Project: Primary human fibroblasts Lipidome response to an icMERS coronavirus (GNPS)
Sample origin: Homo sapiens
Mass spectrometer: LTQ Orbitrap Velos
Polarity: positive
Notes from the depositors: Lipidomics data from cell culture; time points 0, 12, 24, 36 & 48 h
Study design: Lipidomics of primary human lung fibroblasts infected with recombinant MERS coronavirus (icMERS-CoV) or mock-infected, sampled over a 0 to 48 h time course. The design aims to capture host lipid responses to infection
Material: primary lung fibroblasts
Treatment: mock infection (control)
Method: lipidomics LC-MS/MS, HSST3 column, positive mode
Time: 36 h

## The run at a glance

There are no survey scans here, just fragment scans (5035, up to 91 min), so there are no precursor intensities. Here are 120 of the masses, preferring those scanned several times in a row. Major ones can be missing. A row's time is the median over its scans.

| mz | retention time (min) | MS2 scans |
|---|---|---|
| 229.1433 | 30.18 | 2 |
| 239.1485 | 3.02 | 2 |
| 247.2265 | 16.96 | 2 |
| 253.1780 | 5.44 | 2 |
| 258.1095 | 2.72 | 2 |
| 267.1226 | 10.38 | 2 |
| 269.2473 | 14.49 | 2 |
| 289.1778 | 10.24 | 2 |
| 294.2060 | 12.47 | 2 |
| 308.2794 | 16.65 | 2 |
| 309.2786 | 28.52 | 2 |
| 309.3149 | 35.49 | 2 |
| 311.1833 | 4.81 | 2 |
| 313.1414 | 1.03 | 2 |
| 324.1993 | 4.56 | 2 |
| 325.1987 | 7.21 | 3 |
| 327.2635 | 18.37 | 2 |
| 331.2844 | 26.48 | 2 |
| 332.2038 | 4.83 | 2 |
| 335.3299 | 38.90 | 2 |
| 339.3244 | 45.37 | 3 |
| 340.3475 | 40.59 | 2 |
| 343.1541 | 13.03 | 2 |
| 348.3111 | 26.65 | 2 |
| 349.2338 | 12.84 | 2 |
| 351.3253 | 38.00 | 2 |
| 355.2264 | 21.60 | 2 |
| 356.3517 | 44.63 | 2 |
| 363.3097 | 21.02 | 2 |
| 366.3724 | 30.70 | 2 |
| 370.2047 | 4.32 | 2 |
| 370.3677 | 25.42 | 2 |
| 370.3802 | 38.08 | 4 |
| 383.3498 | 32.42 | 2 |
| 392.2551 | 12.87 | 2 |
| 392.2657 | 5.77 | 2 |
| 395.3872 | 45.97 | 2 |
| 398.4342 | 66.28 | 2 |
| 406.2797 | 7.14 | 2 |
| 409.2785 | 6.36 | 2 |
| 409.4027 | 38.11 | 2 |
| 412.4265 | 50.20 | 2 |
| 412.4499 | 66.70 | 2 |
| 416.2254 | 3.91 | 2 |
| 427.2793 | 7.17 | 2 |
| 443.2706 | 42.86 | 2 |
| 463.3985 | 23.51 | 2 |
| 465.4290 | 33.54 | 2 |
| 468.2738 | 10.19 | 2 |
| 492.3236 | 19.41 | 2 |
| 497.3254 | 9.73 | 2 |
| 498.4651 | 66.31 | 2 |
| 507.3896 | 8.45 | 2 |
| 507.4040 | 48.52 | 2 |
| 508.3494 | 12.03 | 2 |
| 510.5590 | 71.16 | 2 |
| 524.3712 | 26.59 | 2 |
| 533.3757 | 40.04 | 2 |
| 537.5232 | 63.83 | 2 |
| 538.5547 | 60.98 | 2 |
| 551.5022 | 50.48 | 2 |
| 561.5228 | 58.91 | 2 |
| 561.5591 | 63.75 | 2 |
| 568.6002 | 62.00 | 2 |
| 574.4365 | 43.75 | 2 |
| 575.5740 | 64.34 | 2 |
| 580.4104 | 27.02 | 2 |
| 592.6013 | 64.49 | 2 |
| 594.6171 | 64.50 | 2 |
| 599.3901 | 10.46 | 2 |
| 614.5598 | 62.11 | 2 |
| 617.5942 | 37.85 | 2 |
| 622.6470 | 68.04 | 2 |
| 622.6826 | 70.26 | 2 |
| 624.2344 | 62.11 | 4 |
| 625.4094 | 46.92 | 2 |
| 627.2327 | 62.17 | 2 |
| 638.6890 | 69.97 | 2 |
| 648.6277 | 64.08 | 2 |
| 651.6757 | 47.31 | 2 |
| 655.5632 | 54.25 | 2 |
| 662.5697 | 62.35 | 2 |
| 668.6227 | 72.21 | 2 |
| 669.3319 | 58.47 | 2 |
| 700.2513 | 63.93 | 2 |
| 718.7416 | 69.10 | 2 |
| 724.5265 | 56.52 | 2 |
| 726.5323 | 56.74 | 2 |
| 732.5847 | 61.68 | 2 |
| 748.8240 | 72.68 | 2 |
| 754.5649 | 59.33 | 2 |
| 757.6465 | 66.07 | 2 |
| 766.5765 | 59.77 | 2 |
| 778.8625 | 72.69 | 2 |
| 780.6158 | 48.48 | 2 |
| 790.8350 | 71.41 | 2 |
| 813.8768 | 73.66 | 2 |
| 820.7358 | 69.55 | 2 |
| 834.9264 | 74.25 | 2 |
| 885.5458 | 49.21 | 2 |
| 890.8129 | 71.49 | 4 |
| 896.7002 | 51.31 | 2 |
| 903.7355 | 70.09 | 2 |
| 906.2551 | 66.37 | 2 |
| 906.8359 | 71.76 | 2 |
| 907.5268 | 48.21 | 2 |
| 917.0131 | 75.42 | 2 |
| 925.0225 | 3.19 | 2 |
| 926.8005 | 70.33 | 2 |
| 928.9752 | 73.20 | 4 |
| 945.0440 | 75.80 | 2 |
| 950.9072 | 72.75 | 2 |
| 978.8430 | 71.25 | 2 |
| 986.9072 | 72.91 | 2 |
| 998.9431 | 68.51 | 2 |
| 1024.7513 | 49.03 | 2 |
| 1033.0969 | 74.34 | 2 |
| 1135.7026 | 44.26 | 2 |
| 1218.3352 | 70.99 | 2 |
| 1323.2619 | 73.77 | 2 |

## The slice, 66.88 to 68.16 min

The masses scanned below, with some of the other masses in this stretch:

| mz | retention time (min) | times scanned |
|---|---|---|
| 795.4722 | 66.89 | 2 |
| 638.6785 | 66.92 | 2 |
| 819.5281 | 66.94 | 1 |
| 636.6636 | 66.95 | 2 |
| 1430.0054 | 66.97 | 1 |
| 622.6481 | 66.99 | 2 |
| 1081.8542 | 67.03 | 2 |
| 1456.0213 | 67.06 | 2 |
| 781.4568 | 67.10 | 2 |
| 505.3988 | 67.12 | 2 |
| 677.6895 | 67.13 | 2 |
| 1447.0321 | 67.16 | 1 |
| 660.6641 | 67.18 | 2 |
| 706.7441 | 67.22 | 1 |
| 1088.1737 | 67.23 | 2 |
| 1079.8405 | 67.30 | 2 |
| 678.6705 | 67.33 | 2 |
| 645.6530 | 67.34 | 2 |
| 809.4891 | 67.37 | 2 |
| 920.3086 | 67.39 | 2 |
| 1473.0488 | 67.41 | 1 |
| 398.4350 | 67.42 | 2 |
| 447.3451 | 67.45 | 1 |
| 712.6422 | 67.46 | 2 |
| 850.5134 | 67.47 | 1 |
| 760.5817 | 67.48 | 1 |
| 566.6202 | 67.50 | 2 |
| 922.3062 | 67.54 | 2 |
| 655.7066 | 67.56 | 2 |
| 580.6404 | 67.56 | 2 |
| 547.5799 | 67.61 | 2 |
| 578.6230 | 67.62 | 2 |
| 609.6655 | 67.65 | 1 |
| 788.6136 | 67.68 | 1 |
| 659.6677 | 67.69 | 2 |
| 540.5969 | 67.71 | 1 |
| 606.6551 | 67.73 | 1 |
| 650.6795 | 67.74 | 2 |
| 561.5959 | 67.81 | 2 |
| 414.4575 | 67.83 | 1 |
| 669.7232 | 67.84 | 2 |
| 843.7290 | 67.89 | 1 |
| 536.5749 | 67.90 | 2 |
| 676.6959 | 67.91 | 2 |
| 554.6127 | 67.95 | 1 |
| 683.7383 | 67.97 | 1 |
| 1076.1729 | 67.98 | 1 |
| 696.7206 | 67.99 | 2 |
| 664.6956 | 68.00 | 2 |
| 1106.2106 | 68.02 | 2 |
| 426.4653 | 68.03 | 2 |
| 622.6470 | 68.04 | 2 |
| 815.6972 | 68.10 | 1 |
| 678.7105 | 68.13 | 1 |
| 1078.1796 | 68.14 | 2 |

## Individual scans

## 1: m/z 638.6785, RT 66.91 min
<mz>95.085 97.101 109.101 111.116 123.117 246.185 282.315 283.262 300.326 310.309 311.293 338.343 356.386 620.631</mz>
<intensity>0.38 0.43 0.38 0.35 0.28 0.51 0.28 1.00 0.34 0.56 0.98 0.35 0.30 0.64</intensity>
Best ion formula, uncertain: C42H88NO2+. A better scan would help confirm this. Confidence 0.70.
Assigned peaks:
  95.085: C7H11+
  97.101: C7H13+
  109.101: C8H13+
  111.116: C8H15+
  123.117: C9H15+
  282.315: C19H40N+
  283.262: C18H35O2+
  300.326: C19H42NO+
  310.309: C20H40NO+
  311.293: C20H39O2+
  338.343: C22H44NO+
  356.386: C23H50NO+

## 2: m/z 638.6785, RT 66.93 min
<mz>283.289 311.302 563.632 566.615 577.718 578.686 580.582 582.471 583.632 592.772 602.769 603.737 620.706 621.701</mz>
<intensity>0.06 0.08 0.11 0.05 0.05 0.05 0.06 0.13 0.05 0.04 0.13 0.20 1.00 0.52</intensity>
Best ion formula, uncertain: C42H88NO2+.

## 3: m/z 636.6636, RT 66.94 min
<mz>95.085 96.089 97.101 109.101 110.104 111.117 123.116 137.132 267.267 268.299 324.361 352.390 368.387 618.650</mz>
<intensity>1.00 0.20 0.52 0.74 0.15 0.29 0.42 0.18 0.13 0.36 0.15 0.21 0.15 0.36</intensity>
Composition C42H86NO2+; not identified further. Confidence 0.93.
Assigned peaks:
  95.085: C7H11+
  97.101: C7H13+
  109.101: C8H13+
  111.117: C8H15+
  123.116: C9H15+
  137.132: C10H17+
  267.267: C18H35O+
  268.299: C18H38N+
  324.361: C22H46N+
  368.387: C24H50NO+
  618.650: C42H84NO+ loss of H2O

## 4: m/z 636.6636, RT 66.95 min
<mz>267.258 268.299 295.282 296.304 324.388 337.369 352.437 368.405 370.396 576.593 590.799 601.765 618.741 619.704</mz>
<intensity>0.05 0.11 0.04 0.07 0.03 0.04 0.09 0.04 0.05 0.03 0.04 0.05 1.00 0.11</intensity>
Best ion formula, uncertain: C42H86NO2+.

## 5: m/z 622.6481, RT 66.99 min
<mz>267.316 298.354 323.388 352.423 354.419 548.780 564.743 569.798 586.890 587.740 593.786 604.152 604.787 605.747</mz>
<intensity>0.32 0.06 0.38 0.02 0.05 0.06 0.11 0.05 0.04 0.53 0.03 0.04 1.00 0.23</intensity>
Best ion formula, uncertain: C41H84NO2+. A better scan would help confirm this.

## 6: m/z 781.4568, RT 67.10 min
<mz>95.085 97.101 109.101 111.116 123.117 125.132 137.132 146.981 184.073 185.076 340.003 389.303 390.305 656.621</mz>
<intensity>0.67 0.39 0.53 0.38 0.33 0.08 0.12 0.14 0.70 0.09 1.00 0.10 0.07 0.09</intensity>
By mass alone: 137.132 C10H17+, 125.132 C9H17+, 123.117 C9H15+, 111.116 C8H15+, 109.101 C8H13+, 97.101 C7H13+, 95.085 C7H11+.

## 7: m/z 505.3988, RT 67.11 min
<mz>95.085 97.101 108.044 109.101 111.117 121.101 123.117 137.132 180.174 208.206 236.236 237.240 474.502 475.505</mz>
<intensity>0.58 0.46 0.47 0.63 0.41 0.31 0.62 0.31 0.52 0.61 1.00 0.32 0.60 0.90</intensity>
By mass alone: 137.132 C10H17+, 123.117 C9H15+, 121.101 C9H13+, 111.117 C8H15+, 109.101 C8H13+, 97.101 C7H13+, 95.085 C7H11+.

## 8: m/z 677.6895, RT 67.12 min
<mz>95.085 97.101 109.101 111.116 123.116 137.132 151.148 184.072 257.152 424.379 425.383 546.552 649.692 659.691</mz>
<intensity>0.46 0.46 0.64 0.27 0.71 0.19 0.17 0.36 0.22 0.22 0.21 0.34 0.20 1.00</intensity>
Precursor loses CO to 649.692. By mass alone: 151.148 C11H19+, 137.132 C10H17+, 123.116 C9H15+, 111.116 C8H15+, 109.101 C8H13+, 97.101 C7H13+, 95.085 C7H11+.

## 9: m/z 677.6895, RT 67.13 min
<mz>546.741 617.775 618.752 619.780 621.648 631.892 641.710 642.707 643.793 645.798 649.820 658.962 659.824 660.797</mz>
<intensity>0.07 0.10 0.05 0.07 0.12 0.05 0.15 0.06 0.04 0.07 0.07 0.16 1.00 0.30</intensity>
Best ion formula, uncertain: C44H89N2O2+. This ion alone may not settle the call.

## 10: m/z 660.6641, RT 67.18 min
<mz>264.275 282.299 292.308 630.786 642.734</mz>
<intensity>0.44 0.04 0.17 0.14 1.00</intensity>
Best ion formula, uncertain: C44H86NO2+. A better scan would help confirm this. Much of the strong signal is not assigned to this ion.

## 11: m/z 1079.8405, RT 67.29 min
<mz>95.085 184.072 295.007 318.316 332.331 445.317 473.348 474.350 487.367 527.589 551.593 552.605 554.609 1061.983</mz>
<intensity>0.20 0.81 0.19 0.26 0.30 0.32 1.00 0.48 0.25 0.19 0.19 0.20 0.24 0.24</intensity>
By mass alone: 95.085 C7H11+.

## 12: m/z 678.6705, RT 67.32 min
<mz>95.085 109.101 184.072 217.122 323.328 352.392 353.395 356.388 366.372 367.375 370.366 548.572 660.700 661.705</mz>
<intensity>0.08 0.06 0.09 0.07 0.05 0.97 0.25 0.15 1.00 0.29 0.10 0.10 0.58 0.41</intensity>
Likely inorganic or metal-containing ion. A better scan would help confirm this. Confidence 0.78.

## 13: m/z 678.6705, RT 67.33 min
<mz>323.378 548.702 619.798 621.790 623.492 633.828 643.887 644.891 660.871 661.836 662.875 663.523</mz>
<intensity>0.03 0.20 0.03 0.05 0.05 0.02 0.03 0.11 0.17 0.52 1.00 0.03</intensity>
Likely inorganic or metal-containing ion. A better scan would help confirm this. Confidence 0.77.

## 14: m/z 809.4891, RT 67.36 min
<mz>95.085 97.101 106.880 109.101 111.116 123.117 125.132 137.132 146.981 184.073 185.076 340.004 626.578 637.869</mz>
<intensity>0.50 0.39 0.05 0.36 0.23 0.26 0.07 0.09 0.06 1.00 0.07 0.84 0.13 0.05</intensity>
By mass alone: 137.132 C10H17+, 125.132 C9H17+, 123.117 C9H15+, 111.116 C8H15+, 109.101 C8H13+, 97.101 C7H13+, 95.085 C7H11+.

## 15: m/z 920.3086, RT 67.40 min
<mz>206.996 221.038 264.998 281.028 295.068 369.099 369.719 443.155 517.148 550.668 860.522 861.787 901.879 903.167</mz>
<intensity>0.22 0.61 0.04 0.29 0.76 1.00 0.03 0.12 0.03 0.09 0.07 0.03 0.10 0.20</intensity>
Likely siloxane background ion. A better scan would help confirm this. Confidence 0.93.

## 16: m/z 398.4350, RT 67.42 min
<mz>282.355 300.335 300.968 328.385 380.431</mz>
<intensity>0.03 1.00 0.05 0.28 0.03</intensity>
Composition C26H56NO+; not identified further. A better scan would help confirm this. Much of the strong signal is not assigned to this ion.

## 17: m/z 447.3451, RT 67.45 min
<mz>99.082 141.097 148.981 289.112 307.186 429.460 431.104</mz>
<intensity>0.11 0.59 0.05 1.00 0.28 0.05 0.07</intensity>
Best ion formula, uncertain: C28H47O4+. A better scan would help confirm this. Much of the strong signal is not assigned to this ion.

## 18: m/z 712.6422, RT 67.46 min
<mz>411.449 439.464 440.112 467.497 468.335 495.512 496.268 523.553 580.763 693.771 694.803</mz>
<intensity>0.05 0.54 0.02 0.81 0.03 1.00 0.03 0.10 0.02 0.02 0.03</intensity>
Composition C43H86NO6+; not identified further. A better scan would help confirm this. Much of the strong signal is not assigned to this ion.

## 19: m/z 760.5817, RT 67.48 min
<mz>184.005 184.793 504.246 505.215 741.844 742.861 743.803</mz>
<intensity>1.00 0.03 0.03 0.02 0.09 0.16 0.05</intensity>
Best ion formula, uncertain: C42H83NO8P+. A better scan would help confirm this. Much of the strong signal is not assigned to this ion.

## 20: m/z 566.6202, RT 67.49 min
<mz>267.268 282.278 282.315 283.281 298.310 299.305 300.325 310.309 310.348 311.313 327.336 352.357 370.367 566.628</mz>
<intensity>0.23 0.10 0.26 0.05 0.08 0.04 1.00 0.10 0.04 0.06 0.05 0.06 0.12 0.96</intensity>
Candidate ion formulas, none certain: C38H80NO+, score 0.45.

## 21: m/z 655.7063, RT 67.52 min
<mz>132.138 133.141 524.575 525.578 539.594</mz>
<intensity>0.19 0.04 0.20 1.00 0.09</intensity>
Likely inorganic or metal-containing ion. Confidence 0.80.

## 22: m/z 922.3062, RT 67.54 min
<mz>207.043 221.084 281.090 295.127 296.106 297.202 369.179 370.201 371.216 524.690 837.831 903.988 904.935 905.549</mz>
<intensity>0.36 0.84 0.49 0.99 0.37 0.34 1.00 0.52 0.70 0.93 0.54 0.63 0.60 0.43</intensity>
Likely siloxane background ion. A better scan would help confirm this. Confidence 0.93.

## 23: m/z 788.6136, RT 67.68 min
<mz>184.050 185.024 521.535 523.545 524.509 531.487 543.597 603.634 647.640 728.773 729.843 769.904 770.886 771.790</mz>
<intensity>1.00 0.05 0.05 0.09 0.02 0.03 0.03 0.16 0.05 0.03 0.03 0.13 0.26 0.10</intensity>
A weak lead: PC 36:1, C44H86NO8P, [M+H]+. Confidence 0.58.
Assigned peaks:
  523.545: C35H71O2+

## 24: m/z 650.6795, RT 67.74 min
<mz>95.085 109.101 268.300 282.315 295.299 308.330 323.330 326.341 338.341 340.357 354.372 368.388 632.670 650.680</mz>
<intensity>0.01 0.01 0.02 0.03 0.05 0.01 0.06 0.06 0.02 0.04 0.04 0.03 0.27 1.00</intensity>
Best ion formula, uncertain: C43H88NO2+. Confidence 0.61.
Assigned peaks:
  95.085: C7H11+
  109.101: C8H13+
  268.300: C18H38N+
  282.315: C19H40N+
  295.299: C20H39O+
  308.330: C21H42N+
  323.330: C22H43O+
  326.341: C21H44NO+
  338.341: C22H44NO+
  340.357: C22H46NO+
  354.372: C23H48NO+
  368.388: C24H50NO+
  632.670: C43H86NO+ loss of H2O
  650.680: C43H88NO2+ (precursor)

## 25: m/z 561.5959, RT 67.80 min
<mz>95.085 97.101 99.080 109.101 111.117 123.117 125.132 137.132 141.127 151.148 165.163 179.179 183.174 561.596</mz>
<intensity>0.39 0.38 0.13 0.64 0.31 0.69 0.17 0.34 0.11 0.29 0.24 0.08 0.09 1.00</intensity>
Best ion formula, uncertain: C39H77O+. Confidence 0.57.
Assigned peaks:
  95.085: C7H11+
  97.101: C7H13+
  99.080: C6H11O+
  109.101: C8H13+
  111.117: C8H15+
  123.117: C9H15+
  125.132: C9H17+
  137.132: C10H17+
  141.127: C9H17O+
  151.148: C11H19+
  165.163: C12H21+
  179.179: C13H23+
  183.174: C12H23O+
  561.596: C39H77O+ (precursor)
Candidates for C39H76O [M+H]+, with the chance of each:
  nonatriacont-30-en-2-one, CCCCCCCCC=CCCCCCCCCCCCCCCCCCCCCCCCCCCCC(C)=O: 0.35
  other: 0.65

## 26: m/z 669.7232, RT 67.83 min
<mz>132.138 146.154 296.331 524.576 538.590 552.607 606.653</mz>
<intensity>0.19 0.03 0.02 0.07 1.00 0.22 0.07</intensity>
Likely inorganic or metal-containing ion. A better scan would help confirm this. Confidence 0.78.

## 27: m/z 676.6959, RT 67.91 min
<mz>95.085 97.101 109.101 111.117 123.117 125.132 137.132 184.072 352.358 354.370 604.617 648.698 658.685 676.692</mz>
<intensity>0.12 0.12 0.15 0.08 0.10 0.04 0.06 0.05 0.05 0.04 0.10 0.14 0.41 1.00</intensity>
The ion is best explained as C45H90NO2+.
Assigned peaks:
  95.085: C7H11+
  97.101: C7H13+
  109.101: C8H13+
  111.117: C8H15+
  123.117: C9H15+
  125.132: C9H17+
  137.132: C10H17+
  352.358: C23H46NO+
  354.370: C23H48NO+
  648.698: C44H90NO+ loss of CO
  658.685: C45H88NO+ loss of H2O
  676.692: C45H90NO2+ (precursor)

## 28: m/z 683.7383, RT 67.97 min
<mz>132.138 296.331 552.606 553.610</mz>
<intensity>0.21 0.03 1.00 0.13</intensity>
Likely inorganic or metal-containing ion. Confidence 0.80.

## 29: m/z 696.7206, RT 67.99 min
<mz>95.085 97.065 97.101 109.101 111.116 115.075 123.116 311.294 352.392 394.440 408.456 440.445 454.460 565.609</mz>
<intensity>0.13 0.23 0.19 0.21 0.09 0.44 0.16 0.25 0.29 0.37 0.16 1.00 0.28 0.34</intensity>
Candidate ion formulas, none certain: C45H94NO3+, score 0.44. By mass alone: 123.116 C9H15+, 111.116 C8H15+, 109.101 C8H13+, 97.101 C7H13+, 95.085 C7H11+.

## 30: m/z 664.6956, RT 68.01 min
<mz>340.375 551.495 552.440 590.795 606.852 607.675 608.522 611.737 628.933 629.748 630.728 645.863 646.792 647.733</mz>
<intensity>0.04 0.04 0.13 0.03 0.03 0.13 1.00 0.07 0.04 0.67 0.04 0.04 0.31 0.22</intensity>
Best ion formula, uncertain: C44H90NO2+. A better scan would help confirm this. Much of the strong signal is not assigned to this ion.

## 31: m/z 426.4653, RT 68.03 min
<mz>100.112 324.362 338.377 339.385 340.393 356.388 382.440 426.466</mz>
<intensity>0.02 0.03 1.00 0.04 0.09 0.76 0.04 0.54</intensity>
Composition C28H60NO+; not identified further. Confidence 0.98. Class: Organonitrogen compounds.
Assigned peaks:
  338.377: C23H48N+ loss of C5H12O
  340.393: C23H50N+ loss of C5H10O
  356.388: C23H50NO+ loss of C5H10
  382.440: C26H56N+ loss of C2H4O
  426.466: C28H60NO+ (precursor)

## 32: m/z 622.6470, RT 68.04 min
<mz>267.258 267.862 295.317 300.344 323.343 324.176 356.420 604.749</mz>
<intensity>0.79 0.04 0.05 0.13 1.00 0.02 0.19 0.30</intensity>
Best ion formula, uncertain: C41H84NO2+. A better scan would help confirm this. Much of the strong signal is not assigned to this ion.

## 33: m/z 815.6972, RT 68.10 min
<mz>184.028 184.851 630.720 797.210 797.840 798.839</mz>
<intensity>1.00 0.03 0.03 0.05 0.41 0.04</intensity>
A weak lead: SM 42:1;O2, C47H96N2O6P, [M]+. A better scan would help confirm this. Confidence 0.66.

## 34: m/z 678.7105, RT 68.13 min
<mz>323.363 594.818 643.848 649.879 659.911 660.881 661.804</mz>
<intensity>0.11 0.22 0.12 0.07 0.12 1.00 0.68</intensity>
Likely inorganic or metal-containing ion. A better scan would help confirm this. Confidence 0.76.

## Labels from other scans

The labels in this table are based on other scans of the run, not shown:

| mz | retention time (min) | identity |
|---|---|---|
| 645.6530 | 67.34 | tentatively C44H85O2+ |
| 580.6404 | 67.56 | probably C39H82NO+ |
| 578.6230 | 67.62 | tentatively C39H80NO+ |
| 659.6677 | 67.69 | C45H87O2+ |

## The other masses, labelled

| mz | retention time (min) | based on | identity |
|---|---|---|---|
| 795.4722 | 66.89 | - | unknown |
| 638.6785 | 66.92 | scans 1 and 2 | tentatively C42H88NO2+ |
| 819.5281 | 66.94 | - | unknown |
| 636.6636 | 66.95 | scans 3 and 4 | C42H86NO2+ |
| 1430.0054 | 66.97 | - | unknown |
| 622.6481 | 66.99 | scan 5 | tentatively C41H84NO2+ |
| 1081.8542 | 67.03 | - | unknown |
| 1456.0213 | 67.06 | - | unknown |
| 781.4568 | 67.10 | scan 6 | unknown |
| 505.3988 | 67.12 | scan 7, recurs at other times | unknown (perhaps background, or a peak's tail) |
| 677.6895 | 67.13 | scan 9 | tentatively C44H89N2O2+ |
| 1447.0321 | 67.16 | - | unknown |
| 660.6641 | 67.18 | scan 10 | tentatively C44H86NO2+ (the spectrum may be mixed) |
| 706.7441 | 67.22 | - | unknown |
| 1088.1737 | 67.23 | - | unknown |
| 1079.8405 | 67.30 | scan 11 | unknown |
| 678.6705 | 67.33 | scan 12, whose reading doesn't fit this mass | unknown |
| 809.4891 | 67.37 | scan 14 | unknown |
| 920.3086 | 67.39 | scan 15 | probably a siloxane background ion |
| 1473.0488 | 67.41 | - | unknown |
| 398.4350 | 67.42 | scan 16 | probably C26H56NO+ (the spectrum may be mixed) |
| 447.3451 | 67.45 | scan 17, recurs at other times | tentatively C28H47O4+ (the spectrum may be mixed) (perhaps background, or a peak's tail) |
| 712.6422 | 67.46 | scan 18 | probably C43H86NO6+ (the spectrum may be mixed) |
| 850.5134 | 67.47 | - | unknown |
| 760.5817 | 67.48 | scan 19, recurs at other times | tentatively C42H83NO8P+ (the spectrum may be mixed) (perhaps background, or a peak's tail) |
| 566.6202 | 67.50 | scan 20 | unknown |
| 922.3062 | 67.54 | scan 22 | probably a siloxane background ion |
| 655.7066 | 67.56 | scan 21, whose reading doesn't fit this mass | unknown |
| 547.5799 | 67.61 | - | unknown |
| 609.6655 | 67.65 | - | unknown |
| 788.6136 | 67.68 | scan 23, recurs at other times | tentatively PC 36:1, C44H86NO8P [M+H]+ (perhaps background, or a peak's tail) |
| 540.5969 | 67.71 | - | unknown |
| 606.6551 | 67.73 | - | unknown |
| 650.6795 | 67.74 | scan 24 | tentatively C43H88NO2+ |
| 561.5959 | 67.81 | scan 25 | tentatively C39H77O+ |
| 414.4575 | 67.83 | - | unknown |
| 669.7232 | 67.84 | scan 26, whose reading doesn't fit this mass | unknown |
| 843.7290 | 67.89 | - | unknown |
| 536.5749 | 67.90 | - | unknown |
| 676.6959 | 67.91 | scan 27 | C45H90NO2+ |
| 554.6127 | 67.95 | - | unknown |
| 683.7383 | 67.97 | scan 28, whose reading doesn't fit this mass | unknown |
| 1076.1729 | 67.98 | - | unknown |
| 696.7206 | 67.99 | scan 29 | unknown |
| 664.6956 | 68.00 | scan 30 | tentatively C44H90NO2+ (the spectrum may be mixed) |
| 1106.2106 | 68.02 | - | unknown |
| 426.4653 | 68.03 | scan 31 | C28H60NO+ |
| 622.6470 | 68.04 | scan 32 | tentatively C41H84NO2+ (the spectrum may be mixed) |
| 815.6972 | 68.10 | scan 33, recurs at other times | tentatively SM 42:1;O2, C47H96N2O6P [M]+ (perhaps background, or a peak's tail) |
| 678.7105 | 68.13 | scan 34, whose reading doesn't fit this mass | unknown |
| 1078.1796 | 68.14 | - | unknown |